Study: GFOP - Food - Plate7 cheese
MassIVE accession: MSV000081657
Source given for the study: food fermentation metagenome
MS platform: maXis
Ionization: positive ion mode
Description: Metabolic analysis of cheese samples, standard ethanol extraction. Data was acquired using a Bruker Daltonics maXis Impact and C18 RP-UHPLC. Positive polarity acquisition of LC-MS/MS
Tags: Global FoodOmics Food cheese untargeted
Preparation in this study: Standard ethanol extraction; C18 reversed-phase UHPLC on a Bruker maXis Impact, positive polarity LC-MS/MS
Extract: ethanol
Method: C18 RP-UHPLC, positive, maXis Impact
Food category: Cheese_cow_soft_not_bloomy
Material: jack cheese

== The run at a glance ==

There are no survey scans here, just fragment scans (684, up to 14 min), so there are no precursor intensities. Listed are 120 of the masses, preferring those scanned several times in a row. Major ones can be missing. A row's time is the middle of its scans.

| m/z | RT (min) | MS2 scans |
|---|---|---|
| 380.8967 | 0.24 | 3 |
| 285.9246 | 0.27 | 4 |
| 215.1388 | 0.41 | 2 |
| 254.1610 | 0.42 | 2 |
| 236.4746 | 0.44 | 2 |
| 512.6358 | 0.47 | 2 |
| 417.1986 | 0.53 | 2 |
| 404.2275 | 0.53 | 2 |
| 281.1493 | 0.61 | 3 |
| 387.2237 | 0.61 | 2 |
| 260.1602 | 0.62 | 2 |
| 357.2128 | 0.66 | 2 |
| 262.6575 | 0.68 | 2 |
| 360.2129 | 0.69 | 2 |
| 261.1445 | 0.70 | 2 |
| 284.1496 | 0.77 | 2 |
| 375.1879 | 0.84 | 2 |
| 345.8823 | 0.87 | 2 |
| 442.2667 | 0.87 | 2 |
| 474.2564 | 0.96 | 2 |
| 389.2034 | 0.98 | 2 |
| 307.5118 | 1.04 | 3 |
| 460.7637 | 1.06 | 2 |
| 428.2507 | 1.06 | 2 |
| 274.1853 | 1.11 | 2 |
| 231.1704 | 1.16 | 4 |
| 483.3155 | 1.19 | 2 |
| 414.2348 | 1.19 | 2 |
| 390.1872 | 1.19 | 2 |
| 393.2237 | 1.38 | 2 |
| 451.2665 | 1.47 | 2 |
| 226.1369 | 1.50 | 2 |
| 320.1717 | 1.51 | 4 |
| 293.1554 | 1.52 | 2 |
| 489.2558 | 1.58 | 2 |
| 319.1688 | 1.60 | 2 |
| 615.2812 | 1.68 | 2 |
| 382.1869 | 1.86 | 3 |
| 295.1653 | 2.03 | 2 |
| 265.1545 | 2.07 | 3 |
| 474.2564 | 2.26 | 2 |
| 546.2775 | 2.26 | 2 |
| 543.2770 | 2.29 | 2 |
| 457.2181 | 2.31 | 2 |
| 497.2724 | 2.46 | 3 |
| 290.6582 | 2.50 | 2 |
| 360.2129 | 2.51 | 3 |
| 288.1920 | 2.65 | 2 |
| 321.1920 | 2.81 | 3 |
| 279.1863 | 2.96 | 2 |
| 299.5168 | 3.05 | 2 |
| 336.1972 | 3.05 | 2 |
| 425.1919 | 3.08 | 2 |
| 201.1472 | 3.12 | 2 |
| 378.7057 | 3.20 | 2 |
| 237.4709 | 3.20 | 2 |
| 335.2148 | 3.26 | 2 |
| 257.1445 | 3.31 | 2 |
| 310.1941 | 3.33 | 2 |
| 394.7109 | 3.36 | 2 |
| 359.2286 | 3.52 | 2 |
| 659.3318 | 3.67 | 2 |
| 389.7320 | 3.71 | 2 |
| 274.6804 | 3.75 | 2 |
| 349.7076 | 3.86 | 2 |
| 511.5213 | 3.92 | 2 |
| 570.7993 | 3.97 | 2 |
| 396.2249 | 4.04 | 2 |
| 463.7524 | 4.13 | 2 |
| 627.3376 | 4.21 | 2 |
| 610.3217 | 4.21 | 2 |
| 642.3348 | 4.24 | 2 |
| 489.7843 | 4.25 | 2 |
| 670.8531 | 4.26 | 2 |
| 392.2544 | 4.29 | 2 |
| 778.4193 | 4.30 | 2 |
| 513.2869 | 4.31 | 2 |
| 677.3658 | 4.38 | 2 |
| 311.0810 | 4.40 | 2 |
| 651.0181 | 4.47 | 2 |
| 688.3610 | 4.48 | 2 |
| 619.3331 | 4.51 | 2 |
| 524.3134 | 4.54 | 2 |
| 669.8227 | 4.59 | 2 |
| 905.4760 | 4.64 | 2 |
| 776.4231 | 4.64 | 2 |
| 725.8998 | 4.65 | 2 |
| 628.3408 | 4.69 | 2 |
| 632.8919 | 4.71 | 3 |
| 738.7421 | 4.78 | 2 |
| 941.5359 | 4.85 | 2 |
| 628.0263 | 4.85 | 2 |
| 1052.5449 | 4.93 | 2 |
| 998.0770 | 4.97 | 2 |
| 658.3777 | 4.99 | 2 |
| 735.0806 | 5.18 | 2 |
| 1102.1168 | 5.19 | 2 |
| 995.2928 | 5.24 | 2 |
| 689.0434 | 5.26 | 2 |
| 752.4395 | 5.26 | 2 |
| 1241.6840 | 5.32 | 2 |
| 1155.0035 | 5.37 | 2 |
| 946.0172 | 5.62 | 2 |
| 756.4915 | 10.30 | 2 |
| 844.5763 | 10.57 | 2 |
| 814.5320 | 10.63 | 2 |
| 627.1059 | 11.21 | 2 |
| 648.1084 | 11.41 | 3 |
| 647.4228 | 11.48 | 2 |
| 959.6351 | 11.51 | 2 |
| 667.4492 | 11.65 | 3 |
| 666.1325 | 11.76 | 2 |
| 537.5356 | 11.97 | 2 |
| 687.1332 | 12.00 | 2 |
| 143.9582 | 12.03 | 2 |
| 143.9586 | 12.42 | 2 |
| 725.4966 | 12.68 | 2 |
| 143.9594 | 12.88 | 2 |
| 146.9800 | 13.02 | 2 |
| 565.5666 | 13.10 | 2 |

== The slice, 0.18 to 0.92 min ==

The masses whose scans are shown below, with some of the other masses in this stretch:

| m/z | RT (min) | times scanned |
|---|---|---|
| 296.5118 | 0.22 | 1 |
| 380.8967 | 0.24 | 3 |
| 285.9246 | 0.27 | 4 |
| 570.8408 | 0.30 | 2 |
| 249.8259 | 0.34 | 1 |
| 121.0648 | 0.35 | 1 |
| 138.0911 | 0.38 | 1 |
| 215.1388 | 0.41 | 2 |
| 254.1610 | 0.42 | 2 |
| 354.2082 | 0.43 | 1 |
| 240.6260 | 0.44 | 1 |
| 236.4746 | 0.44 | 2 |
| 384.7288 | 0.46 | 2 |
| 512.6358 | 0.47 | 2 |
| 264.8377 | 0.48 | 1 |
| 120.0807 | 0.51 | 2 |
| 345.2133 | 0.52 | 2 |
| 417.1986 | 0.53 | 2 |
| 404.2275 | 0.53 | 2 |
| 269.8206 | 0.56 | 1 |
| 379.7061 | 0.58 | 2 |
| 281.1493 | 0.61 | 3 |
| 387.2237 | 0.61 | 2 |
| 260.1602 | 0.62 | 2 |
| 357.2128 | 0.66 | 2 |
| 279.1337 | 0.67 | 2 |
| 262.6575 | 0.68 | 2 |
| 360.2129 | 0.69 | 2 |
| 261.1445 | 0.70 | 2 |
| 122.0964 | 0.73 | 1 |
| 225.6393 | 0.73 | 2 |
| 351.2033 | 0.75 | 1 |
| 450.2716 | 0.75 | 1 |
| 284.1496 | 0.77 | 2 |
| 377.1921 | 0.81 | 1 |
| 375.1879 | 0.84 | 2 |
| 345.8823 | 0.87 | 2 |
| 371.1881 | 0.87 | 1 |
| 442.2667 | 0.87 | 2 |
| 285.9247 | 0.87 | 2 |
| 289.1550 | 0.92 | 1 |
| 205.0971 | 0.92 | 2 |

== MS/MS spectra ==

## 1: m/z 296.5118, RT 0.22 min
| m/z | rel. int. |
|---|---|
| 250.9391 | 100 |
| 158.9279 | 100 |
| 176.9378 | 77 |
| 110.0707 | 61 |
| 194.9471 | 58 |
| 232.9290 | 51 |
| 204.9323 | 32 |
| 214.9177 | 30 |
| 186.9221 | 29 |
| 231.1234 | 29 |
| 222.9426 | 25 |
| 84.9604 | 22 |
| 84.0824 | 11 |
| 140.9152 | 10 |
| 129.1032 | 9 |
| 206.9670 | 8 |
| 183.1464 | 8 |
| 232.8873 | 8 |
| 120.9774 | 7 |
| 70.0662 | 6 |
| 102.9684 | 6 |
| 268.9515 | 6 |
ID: Reads as inorganic or metal-containing ion.

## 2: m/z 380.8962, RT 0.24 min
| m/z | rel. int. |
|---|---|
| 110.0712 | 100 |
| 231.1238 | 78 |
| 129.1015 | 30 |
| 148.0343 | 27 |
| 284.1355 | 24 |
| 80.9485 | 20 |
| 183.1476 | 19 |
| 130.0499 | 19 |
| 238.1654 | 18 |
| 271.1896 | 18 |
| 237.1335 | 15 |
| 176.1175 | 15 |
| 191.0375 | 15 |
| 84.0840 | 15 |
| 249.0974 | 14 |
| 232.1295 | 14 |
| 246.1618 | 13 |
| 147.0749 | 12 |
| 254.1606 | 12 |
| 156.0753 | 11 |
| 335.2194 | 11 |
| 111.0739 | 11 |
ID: Fragments with one fitting formula: 130.0499 C5H8NO3+, 110.0712 C5H8N3+. Possible markers: 110.0712 (histidine immonium).

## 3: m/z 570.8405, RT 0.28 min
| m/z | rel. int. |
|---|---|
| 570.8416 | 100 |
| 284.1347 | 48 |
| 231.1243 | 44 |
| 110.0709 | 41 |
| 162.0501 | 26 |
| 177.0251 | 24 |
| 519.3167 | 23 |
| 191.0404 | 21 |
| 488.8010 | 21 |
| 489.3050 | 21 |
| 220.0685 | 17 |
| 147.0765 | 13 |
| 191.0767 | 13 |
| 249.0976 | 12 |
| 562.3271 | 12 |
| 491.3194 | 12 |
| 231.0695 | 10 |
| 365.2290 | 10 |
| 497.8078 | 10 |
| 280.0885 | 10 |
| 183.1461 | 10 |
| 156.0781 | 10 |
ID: Fragments with one fitting formula: 147.0765 C5H11N2O3+, 110.0709 C5H8N3+. Possible markers: 110.0709 (histidine immonium).

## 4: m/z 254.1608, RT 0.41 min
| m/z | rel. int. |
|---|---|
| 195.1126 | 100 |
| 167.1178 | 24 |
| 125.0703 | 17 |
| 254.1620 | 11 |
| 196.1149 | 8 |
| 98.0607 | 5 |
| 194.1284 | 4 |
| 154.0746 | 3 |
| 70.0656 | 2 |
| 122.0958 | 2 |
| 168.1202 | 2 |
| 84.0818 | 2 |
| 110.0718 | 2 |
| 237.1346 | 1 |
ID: Tentatively Verpacamide A, NC(N)=NCCCC1NC(=O)C2CCCN2C1=O or a related isomer (C11H19N5O2, [M+H]+). Likely class: Carboxylic acids and derivatives.
Annotated peaks:
254.1620: precursor
195.1126: C10H15N2O2+ loss of CH5N3
167.1178: C9H15N2O+ loss of C2H5N3O
125.0703: C6H9N2O+
98.0607: C5H8NO+

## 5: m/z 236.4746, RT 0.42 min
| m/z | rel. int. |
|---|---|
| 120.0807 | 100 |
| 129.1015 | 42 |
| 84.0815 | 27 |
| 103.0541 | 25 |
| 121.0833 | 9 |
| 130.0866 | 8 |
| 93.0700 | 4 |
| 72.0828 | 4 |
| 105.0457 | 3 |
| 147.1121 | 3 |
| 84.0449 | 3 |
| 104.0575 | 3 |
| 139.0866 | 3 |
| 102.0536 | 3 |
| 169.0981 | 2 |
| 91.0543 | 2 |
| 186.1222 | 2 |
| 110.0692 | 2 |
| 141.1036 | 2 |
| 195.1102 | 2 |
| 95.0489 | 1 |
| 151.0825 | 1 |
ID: No annotation.

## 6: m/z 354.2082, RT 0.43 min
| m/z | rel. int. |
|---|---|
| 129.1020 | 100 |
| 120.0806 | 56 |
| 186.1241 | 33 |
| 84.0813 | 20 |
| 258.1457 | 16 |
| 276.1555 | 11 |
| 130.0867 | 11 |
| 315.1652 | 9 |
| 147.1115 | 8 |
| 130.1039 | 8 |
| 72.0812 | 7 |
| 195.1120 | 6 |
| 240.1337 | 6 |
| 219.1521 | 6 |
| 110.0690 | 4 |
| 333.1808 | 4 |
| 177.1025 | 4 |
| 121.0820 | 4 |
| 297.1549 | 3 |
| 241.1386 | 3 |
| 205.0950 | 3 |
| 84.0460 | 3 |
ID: Fragments with one fitting formula: 120.0806 C8H10N+, 72.0812 C4H10N+. Possible markers: 120.0806 (phenylalanine immonium).

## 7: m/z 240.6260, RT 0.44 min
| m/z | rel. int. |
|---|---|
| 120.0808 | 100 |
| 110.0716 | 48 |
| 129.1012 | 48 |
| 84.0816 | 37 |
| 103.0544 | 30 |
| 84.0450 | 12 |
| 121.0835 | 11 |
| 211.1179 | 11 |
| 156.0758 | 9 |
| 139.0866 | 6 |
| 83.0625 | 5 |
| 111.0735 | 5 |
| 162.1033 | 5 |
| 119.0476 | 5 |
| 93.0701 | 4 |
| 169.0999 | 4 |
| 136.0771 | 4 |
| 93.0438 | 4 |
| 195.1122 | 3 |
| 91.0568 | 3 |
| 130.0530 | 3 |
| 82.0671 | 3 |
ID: Unknown.

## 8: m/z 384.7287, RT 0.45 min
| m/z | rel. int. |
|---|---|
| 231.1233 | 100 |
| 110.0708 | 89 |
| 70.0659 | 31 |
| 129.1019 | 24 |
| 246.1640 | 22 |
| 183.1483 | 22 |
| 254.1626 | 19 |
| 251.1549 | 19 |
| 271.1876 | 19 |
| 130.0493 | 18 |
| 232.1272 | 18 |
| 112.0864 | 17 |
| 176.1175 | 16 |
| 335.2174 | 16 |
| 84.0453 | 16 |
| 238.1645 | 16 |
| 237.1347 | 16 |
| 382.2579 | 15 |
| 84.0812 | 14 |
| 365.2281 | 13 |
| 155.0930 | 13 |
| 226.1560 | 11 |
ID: Fragments with one fitting formula: 155.0930 C6H11N4O+, 110.0708 C5H8N3+. Possible markers: 110.0708 (histidine immonium).

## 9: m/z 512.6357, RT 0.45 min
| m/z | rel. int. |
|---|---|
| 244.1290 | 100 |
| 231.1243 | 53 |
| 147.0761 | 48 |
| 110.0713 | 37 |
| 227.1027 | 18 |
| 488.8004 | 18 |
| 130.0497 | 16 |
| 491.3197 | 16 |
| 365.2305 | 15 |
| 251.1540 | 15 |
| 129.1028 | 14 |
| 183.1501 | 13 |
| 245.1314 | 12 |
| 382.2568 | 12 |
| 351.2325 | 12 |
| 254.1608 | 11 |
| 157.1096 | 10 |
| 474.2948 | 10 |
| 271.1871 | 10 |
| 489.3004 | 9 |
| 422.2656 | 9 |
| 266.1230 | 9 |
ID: Fragments with one fitting formula: 147.0761 C5H11N2O3+, 130.0497 C5H8NO3+, 110.0713 C5H8N3+. Possible markers: 110.0713 (histidine immonium).

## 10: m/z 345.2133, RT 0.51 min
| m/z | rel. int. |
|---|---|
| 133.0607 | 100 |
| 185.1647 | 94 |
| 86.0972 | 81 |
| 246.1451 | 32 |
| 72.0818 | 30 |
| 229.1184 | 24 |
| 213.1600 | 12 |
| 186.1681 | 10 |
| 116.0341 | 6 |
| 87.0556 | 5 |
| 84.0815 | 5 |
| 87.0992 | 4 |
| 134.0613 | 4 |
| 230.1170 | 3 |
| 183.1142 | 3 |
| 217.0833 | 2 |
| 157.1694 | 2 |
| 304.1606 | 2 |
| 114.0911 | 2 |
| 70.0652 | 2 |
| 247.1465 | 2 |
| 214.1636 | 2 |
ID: Likely formula C15H28N4O5 ([M+H]+, ion C15H29N4O5+). Likely class: Polypeptides.
Ranked candidates for C15H28N4O5 [M+H]+:
Val-Leu-Asn, CC(C)CC(NC(=O)C(N)C(C)C)C(=O)NC(CC(N)=O)C(=O)O (21%)
Val-Ile-Asn, CCC(C)C(NC(=O)C(N)C(C)C)C(=O)NC(CC(N)=O)C(=O)O (8%)
not listed (71%)
Annotated peaks:
246.1451: C10H20N3O4+ loss of C5H9NO
229.1184: C10H17N2O4+
213.1600: C11H21N2O2+
185.1647: C10H21N2O+
133.0607: C4H9N2O3+
116.0341: C4H6NO3+
87.0556: C3H7N2O+
86.0972: C5H12N+
84.0815: C5H10N+

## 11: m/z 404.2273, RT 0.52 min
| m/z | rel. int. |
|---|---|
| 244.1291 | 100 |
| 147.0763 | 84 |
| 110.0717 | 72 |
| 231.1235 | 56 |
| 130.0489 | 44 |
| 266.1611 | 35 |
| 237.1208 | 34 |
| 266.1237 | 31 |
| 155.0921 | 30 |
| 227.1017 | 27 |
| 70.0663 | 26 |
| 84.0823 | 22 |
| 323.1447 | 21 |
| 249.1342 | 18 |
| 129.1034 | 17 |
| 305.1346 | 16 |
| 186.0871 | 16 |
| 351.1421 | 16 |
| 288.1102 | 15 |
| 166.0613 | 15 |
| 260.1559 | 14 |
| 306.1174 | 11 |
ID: Fragments with one fitting formula: 147.0763 C5H11N2O3+, 110.0717 C5H8N3+. Possible markers: 110.0717 (histidine immonium).

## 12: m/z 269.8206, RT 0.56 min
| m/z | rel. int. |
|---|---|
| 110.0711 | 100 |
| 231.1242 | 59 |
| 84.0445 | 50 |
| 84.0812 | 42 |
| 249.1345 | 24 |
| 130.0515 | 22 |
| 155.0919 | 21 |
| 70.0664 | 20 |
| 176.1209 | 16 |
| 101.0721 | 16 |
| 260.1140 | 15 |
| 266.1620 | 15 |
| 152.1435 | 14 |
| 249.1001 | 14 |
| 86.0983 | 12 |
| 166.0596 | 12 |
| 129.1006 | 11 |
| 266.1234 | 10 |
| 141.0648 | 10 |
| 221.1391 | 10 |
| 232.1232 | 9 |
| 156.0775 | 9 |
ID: No annotation.

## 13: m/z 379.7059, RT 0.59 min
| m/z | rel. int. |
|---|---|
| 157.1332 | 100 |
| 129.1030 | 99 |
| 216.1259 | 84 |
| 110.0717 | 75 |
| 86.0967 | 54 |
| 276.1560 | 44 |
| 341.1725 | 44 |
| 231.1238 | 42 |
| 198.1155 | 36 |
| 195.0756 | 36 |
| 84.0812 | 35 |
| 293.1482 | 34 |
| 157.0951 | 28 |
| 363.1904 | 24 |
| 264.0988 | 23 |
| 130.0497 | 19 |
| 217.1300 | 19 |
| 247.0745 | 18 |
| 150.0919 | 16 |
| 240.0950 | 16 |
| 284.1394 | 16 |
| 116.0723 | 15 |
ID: Fragments with one fitting formula: 157.1332 C8H17N2O+, 130.0497 C5H8NO3+, 110.0717 C5H8N3+, 86.0967 C5H12N+, 84.0812 C5H10N+. Possible markers: 110.0717 (histidine immonium), 86.0967 (leucine or isoleucine immonium), 84.0812 (lysine or pipecolate immonium).

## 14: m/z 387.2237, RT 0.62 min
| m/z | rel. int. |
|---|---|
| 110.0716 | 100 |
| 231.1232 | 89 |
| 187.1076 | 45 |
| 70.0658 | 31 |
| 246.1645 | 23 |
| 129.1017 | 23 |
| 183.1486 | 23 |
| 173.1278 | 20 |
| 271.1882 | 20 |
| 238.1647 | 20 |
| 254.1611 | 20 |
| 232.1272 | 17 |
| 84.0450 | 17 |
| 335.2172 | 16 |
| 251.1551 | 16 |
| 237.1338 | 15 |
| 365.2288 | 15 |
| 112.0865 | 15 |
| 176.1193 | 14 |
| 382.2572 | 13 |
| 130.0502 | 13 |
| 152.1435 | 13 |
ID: Likely formula C17H30N4O6 ([M+H]+, ion C17H31N4O6+).
Annotated peaks:
238.1647: C10H24NO5+
231.1232: C11H19O5+
187.1076: C8H15N2O3+
183.1486: C10H19N2O+
176.1193: C12H16O+•
173.1278: C8H17N2O2+
152.1435: C10H18N+
130.0502: C5H8NO3+
112.0865: C5H10N3+
110.0716: C5H8N3+
84.0450: C4H6NO+
70.0658: C4H8N+

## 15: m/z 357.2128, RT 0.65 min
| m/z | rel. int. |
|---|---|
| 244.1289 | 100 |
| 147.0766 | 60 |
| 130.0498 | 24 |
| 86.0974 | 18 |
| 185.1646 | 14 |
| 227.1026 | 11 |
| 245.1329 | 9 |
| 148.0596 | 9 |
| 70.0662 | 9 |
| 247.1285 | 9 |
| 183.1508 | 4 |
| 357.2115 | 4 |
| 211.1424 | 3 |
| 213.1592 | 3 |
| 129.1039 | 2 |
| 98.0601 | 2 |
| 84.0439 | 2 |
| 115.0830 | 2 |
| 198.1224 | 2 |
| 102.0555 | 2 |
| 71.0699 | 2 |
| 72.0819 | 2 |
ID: Tentatively Ile-Pro-Gln, CCC(C)C(N)C(=O)N1CCCC1C(=O)NC(CCC(N)=O)C(=O)O or a related isomer (C16H28N4O5, [M+H]+).
Ranked candidates for C16H28N4O5 [M+H]+:
Ile-Pro-Gln, CCC(C)C(N)C(=O)N1CCCC1C(=O)NC(CCC(N)=O)C(=O)O (38%)
Leu-Pro-Gln, CC(C)CC(N)C(=O)N1CCCC1C(=O)NC(CCC(N)=O)C(=O)O (20%)
not listed (42%)
Annotated peaks:
357.2115: precursor
247.1285: C10H19N2O5+
244.1289: C10H18N3O4+
227.1026: C10H15N2O4+
185.1646: C10H21N2O+
148.0596: C5H10NO4+
147.0766: C5H11N2O3+
130.0498: C5H8NO3+
86.0974: C5H12N+

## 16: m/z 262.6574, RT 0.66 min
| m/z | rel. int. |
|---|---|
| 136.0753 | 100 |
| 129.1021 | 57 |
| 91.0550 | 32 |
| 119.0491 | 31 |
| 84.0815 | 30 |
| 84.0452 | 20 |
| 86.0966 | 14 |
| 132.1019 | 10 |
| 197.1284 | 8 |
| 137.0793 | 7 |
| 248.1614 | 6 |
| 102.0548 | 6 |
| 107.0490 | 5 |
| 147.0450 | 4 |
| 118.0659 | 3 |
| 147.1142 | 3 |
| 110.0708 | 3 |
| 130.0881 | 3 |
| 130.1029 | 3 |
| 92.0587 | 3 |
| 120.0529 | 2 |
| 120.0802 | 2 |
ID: Unassigned.

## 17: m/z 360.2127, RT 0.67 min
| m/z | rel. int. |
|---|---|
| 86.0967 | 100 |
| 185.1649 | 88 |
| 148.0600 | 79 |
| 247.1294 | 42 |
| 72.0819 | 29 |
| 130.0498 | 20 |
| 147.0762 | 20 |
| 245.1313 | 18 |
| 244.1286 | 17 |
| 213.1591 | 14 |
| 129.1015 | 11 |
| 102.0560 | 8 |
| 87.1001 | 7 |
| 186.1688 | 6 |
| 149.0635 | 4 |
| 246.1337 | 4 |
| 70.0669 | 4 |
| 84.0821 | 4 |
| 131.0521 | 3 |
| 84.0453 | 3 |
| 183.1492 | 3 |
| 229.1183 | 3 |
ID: Likely formula C16H29N3O6 ([M+H]+, ion C16H30N3O6+). Likely class: Polypeptides.
Ranked candidates for C16H29N3O6 [M+H]+:
Leu-Val-Glu, CC(C)CC(N)C(=O)NC(C(=O)NC(CCC(=O)O)C(=O)O)C(C)C (18%)
Ile-Val-Glu, CCC(C)C(N)C(=O)NC(C(=O)NC(CCC(=O)O)C(=O)O)C(C)C (9%)
Val-Leu-Glu, CC(C)CC(NC(=O)C(N)C(C)C)C(=O)NC(CCC(=O)O)C(=O)O (4%)
not listed (69%)
Annotated peaks:
247.1294: C10H19N2O5+
244.1286: C10H18N3O4+
213.1591: C11H21N2O2+
185.1649: C10H21N2O+
148.0600: C5H10NO4+
147.0762: C5H11N2O3+
130.0498: C5H8NO3+
86.0967: C5H12N+

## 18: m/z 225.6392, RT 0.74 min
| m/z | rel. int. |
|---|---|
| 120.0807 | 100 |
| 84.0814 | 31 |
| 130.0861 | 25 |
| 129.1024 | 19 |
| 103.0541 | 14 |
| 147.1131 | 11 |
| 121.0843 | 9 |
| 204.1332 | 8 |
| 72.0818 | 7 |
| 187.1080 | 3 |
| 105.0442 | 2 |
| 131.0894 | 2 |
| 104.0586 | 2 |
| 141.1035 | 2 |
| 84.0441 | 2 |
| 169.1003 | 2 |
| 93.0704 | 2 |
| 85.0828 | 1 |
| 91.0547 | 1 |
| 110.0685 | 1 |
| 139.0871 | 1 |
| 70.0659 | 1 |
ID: No confident match or formula.

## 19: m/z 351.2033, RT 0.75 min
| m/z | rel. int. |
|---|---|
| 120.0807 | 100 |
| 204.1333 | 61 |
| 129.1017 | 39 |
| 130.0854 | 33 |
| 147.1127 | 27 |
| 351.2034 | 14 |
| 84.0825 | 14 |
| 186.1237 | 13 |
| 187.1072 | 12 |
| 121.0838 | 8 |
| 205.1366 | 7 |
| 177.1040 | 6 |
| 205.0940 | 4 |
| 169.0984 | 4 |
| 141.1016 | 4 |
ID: Likely phenylalanylglycyllysine, NCCCCC(NC(=O)CNC(=O)C(N)Cc1ccccc1)C(=O)O or a close isomer (C17H26N4O4, [M+H]+).
Annotated peaks:
351.2034: precursor
205.0940: C6H13N4O4+
204.1333: C8H18N3O3+
187.1072: C8H15N2O3+
186.1237: C8H16N3O2+
147.1127: C6H15N2O2+
130.0854: C6H12NO2+
120.0807: C8H10N+

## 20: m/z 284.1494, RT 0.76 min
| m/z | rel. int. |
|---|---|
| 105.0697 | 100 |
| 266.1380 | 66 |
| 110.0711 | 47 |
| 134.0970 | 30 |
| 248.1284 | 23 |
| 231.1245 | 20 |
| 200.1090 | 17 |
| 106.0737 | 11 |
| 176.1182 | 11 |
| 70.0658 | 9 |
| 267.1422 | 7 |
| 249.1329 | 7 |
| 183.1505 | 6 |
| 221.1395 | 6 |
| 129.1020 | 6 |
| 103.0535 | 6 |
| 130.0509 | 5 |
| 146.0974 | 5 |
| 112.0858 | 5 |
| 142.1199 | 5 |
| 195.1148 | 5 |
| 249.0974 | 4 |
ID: Ion formula probably C14H22NO5+. This spectrum alone may not be enough to confirm it.
Ranked candidates for C14H21NO5 [M+H]+:
3,4,5,6-tetrahydroxy-2-(2-phenylethylamino)hexanal, O=CC(NCCc1ccccc1)C(O)C(O)C(O)CO (9%)
OCC1OC(O)(CNCCc2ccccc2)C(O)C1O (in silico) (3%)
OC1COC(O)(CNCCc2ccccc2)C(O)C1O (in silico) (3%)
not listed (85%)
Annotated peaks:
266.1380: C14H20NO4+ loss of H2O
248.1284: C14H18NO3+ loss of 2 H2O
231.1245: C14H17NO2+•
134.0970: C9H12N+
105.0697: C8H9+
103.0535: C8H7+
70.0658: C4H8N+

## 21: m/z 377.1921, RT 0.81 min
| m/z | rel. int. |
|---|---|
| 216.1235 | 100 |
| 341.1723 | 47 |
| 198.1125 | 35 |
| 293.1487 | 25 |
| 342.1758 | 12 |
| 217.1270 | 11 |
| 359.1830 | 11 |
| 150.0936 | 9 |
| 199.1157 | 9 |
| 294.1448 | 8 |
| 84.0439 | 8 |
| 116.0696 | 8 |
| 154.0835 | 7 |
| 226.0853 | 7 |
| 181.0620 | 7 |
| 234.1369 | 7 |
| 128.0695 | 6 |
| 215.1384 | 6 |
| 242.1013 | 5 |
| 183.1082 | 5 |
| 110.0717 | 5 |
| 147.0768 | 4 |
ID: Ion formula probably C16H29N2O8+. This spectrum alone may not be enough to confirm it.
Annotated peaks:
293.1487: C15H21N2O4+
242.1013: C11H16NO5+
216.1235: C10H18NO4+
215.1384: C10H19N2O3+
198.1125: C10H16NO3+
147.0768: C5H11N2O3+
116.0696: C5H10NO2+
84.0439: C4H6NO+

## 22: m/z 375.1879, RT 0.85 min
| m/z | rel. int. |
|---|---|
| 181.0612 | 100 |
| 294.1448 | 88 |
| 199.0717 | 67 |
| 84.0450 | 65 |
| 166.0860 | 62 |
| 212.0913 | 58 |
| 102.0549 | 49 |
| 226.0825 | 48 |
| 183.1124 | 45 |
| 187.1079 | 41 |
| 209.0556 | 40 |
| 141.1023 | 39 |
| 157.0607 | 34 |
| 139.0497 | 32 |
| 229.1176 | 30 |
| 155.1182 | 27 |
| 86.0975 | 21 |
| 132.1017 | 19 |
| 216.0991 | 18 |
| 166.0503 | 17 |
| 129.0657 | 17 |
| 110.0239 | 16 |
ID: Tentatively Glu-Asn-Leu, CC(C)CC(NC(=O)C(CC(N)=O)NC(=O)C(N)CCC(=O)O)C(=O)O or a related isomer (C15H26N4O7, [M+H]+).
Ranked candidates for C15H26N4O7 [M+H]+:
Glu-Asn-Leu, CC(C)CC(NC(=O)C(CC(N)=O)NC(=O)C(N)CCC(=O)O)C(=O)O (21%)
Glu-Asn-Ile, CCC(C)C(NC(=O)C(CC(N)=O)NC(=O)C(N)CCC(=O)O)C(=O)O (7%)
not listed (72%)
Annotated peaks:
294.1448: C14H20N3O4+
229.1176: C10H17N2O4+
226.0825: C9H12N3O4+
212.0913: C10H14NO4+
199.0717: C8H11N2O4+
187.1079: C8H15N2O3+
183.1124: C9H15N2O2+
181.0612: C8H9N2O3+
166.0860: C9H12NO2+
166.0503: C8H8NO3+
157.0607: C6H9N2O3+
155.1182: C8H15N2O+
141.1023: C7H13N2O+
139.0497: C6H7N2O2+
132.1017: C6H14NO2+
129.0657: C5H9N2O2+
110.0239: C5H4NO2+
102.0549: C4H8NO2+
84.0450: C4H6NO+

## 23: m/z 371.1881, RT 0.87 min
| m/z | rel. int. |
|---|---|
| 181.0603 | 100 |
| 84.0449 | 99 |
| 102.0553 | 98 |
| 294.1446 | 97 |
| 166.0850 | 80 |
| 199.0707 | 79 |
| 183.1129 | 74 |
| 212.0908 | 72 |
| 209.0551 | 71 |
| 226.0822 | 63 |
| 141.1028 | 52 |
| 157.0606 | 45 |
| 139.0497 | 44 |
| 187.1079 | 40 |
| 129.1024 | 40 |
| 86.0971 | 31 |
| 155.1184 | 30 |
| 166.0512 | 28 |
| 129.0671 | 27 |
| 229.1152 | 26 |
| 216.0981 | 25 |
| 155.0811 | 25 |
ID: Fragments with one fitting formula: 157.0606 C6H9N2O3+, 155.0811 C7H11N2O2+, 102.0553 C4H8NO2+.

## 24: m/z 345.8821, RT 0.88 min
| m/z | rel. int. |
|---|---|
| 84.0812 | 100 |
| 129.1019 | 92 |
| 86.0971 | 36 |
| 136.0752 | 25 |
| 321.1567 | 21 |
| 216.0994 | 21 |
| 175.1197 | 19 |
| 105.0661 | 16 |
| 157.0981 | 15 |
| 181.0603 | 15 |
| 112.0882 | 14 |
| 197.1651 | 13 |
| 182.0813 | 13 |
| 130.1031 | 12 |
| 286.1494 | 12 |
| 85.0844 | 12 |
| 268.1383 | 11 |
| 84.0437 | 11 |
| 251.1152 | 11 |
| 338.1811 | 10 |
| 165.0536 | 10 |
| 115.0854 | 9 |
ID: Fragments with one fitting formula: 105.0661 C3H9N2O2+, 84.0812 C5H10N+. Possible markers: 84.0812 (lysine or pipecolate immonium).

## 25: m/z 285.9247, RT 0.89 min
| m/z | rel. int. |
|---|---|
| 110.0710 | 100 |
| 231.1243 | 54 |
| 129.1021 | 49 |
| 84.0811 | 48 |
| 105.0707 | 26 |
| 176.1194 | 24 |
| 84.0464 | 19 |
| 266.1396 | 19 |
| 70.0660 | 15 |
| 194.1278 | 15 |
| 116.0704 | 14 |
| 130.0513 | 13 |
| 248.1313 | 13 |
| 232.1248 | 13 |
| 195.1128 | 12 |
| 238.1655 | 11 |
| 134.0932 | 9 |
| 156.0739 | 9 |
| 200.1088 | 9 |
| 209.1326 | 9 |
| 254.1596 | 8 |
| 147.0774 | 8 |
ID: Fragments with one fitting formula: 84.0811 C5H10N+. Possible markers: 84.0811 (lysine or pipecolate immonium).

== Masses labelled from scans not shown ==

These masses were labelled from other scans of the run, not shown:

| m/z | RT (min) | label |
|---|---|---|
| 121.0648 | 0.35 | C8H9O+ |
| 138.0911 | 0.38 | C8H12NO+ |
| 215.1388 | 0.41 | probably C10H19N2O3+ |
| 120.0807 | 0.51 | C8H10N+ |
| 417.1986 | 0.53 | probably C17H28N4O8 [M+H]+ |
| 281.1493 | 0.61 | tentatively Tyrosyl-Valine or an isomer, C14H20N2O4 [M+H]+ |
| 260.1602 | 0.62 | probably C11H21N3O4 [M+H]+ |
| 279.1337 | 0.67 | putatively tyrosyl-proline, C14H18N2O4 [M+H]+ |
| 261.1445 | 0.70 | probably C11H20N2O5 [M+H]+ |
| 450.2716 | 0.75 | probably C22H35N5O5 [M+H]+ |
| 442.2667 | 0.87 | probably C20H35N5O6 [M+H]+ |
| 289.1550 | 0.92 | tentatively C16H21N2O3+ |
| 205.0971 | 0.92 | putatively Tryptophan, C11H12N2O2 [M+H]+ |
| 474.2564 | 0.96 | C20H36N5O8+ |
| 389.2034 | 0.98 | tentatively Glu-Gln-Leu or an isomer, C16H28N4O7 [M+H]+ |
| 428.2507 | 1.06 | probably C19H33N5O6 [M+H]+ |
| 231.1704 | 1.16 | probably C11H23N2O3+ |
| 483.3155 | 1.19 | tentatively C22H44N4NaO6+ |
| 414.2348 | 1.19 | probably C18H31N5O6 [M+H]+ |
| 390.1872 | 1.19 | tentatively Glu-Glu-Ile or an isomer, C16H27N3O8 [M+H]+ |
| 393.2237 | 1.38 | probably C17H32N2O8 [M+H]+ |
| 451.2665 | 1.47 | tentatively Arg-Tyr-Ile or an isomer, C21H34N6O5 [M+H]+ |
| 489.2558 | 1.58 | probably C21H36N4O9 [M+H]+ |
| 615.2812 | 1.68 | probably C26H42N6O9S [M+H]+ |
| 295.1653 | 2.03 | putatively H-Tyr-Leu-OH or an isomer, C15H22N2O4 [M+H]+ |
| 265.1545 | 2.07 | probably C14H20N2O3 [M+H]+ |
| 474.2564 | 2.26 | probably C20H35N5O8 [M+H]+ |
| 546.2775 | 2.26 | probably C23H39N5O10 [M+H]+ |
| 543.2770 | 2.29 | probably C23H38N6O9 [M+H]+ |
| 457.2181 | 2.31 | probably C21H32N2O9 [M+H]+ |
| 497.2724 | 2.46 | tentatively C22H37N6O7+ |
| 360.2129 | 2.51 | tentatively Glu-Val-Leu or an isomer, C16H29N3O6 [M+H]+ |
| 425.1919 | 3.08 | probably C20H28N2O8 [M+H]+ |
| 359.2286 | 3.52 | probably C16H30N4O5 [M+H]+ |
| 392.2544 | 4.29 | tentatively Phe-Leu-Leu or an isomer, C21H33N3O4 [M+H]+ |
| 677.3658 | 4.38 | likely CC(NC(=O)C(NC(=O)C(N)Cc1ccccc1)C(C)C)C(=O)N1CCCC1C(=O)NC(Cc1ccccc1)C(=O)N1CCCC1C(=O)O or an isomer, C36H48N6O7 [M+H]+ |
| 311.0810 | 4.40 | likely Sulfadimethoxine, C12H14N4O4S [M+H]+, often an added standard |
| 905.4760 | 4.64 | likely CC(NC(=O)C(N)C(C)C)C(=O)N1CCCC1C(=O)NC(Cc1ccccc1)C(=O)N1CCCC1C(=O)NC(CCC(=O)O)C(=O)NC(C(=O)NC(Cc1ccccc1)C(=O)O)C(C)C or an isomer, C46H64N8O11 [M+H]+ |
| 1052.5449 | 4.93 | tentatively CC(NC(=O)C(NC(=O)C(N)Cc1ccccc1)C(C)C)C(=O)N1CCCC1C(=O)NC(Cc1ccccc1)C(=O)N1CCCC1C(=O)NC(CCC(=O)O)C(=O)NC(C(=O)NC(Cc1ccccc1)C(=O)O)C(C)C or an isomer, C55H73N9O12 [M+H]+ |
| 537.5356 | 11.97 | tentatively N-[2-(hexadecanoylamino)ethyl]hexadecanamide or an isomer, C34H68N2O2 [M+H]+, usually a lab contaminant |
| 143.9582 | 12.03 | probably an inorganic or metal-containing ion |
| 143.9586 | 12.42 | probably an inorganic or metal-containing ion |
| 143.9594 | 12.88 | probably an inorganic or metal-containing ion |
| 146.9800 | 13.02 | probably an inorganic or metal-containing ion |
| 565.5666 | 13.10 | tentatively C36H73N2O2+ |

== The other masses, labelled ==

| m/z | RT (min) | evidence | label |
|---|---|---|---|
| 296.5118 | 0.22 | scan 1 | probably an inorganic or metal-containing ion |
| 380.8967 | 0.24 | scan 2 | unassigned |
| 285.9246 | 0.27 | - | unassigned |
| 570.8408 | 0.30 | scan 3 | unassigned |
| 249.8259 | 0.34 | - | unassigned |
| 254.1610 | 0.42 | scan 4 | tentatively Verpacamide A or an isomer, C11H19N5O2 [M+H]+ |
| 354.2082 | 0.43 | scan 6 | unassigned |
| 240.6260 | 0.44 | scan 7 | unassigned |
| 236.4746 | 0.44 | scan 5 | unassigned |
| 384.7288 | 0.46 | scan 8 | unassigned |
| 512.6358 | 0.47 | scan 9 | unassigned |
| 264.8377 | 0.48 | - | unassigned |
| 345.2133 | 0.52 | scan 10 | probably C15H28N4O5 [M+H]+ |
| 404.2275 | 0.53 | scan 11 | unassigned |
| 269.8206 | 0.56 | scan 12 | unassigned |
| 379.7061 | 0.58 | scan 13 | unassigned |
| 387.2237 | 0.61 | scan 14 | probably C17H30N4O6 [M+H]+ |
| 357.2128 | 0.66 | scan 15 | tentatively Ile-Pro-Gln or an isomer, C16H28N4O5 [M+H]+ |
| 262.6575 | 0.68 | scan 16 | unassigned |
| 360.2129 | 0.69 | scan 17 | probably C16H29N3O6 [M+H]+ |
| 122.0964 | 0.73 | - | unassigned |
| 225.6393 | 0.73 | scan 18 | unassigned |
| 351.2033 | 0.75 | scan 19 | likely phenylalanylglycyllysine or an isomer, C17H26N4O4 [M+H]+ |
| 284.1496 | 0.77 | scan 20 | tentatively C14H22NO5+ |
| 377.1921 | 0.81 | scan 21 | tentatively C16H29N2O8+ |
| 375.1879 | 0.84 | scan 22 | tentatively Glu-Asn-Leu or an isomer, C15H26N4O7 [M+H]+ |
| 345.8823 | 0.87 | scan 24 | unassigned |
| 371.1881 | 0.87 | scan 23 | unassigned |
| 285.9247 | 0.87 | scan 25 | unassigned |
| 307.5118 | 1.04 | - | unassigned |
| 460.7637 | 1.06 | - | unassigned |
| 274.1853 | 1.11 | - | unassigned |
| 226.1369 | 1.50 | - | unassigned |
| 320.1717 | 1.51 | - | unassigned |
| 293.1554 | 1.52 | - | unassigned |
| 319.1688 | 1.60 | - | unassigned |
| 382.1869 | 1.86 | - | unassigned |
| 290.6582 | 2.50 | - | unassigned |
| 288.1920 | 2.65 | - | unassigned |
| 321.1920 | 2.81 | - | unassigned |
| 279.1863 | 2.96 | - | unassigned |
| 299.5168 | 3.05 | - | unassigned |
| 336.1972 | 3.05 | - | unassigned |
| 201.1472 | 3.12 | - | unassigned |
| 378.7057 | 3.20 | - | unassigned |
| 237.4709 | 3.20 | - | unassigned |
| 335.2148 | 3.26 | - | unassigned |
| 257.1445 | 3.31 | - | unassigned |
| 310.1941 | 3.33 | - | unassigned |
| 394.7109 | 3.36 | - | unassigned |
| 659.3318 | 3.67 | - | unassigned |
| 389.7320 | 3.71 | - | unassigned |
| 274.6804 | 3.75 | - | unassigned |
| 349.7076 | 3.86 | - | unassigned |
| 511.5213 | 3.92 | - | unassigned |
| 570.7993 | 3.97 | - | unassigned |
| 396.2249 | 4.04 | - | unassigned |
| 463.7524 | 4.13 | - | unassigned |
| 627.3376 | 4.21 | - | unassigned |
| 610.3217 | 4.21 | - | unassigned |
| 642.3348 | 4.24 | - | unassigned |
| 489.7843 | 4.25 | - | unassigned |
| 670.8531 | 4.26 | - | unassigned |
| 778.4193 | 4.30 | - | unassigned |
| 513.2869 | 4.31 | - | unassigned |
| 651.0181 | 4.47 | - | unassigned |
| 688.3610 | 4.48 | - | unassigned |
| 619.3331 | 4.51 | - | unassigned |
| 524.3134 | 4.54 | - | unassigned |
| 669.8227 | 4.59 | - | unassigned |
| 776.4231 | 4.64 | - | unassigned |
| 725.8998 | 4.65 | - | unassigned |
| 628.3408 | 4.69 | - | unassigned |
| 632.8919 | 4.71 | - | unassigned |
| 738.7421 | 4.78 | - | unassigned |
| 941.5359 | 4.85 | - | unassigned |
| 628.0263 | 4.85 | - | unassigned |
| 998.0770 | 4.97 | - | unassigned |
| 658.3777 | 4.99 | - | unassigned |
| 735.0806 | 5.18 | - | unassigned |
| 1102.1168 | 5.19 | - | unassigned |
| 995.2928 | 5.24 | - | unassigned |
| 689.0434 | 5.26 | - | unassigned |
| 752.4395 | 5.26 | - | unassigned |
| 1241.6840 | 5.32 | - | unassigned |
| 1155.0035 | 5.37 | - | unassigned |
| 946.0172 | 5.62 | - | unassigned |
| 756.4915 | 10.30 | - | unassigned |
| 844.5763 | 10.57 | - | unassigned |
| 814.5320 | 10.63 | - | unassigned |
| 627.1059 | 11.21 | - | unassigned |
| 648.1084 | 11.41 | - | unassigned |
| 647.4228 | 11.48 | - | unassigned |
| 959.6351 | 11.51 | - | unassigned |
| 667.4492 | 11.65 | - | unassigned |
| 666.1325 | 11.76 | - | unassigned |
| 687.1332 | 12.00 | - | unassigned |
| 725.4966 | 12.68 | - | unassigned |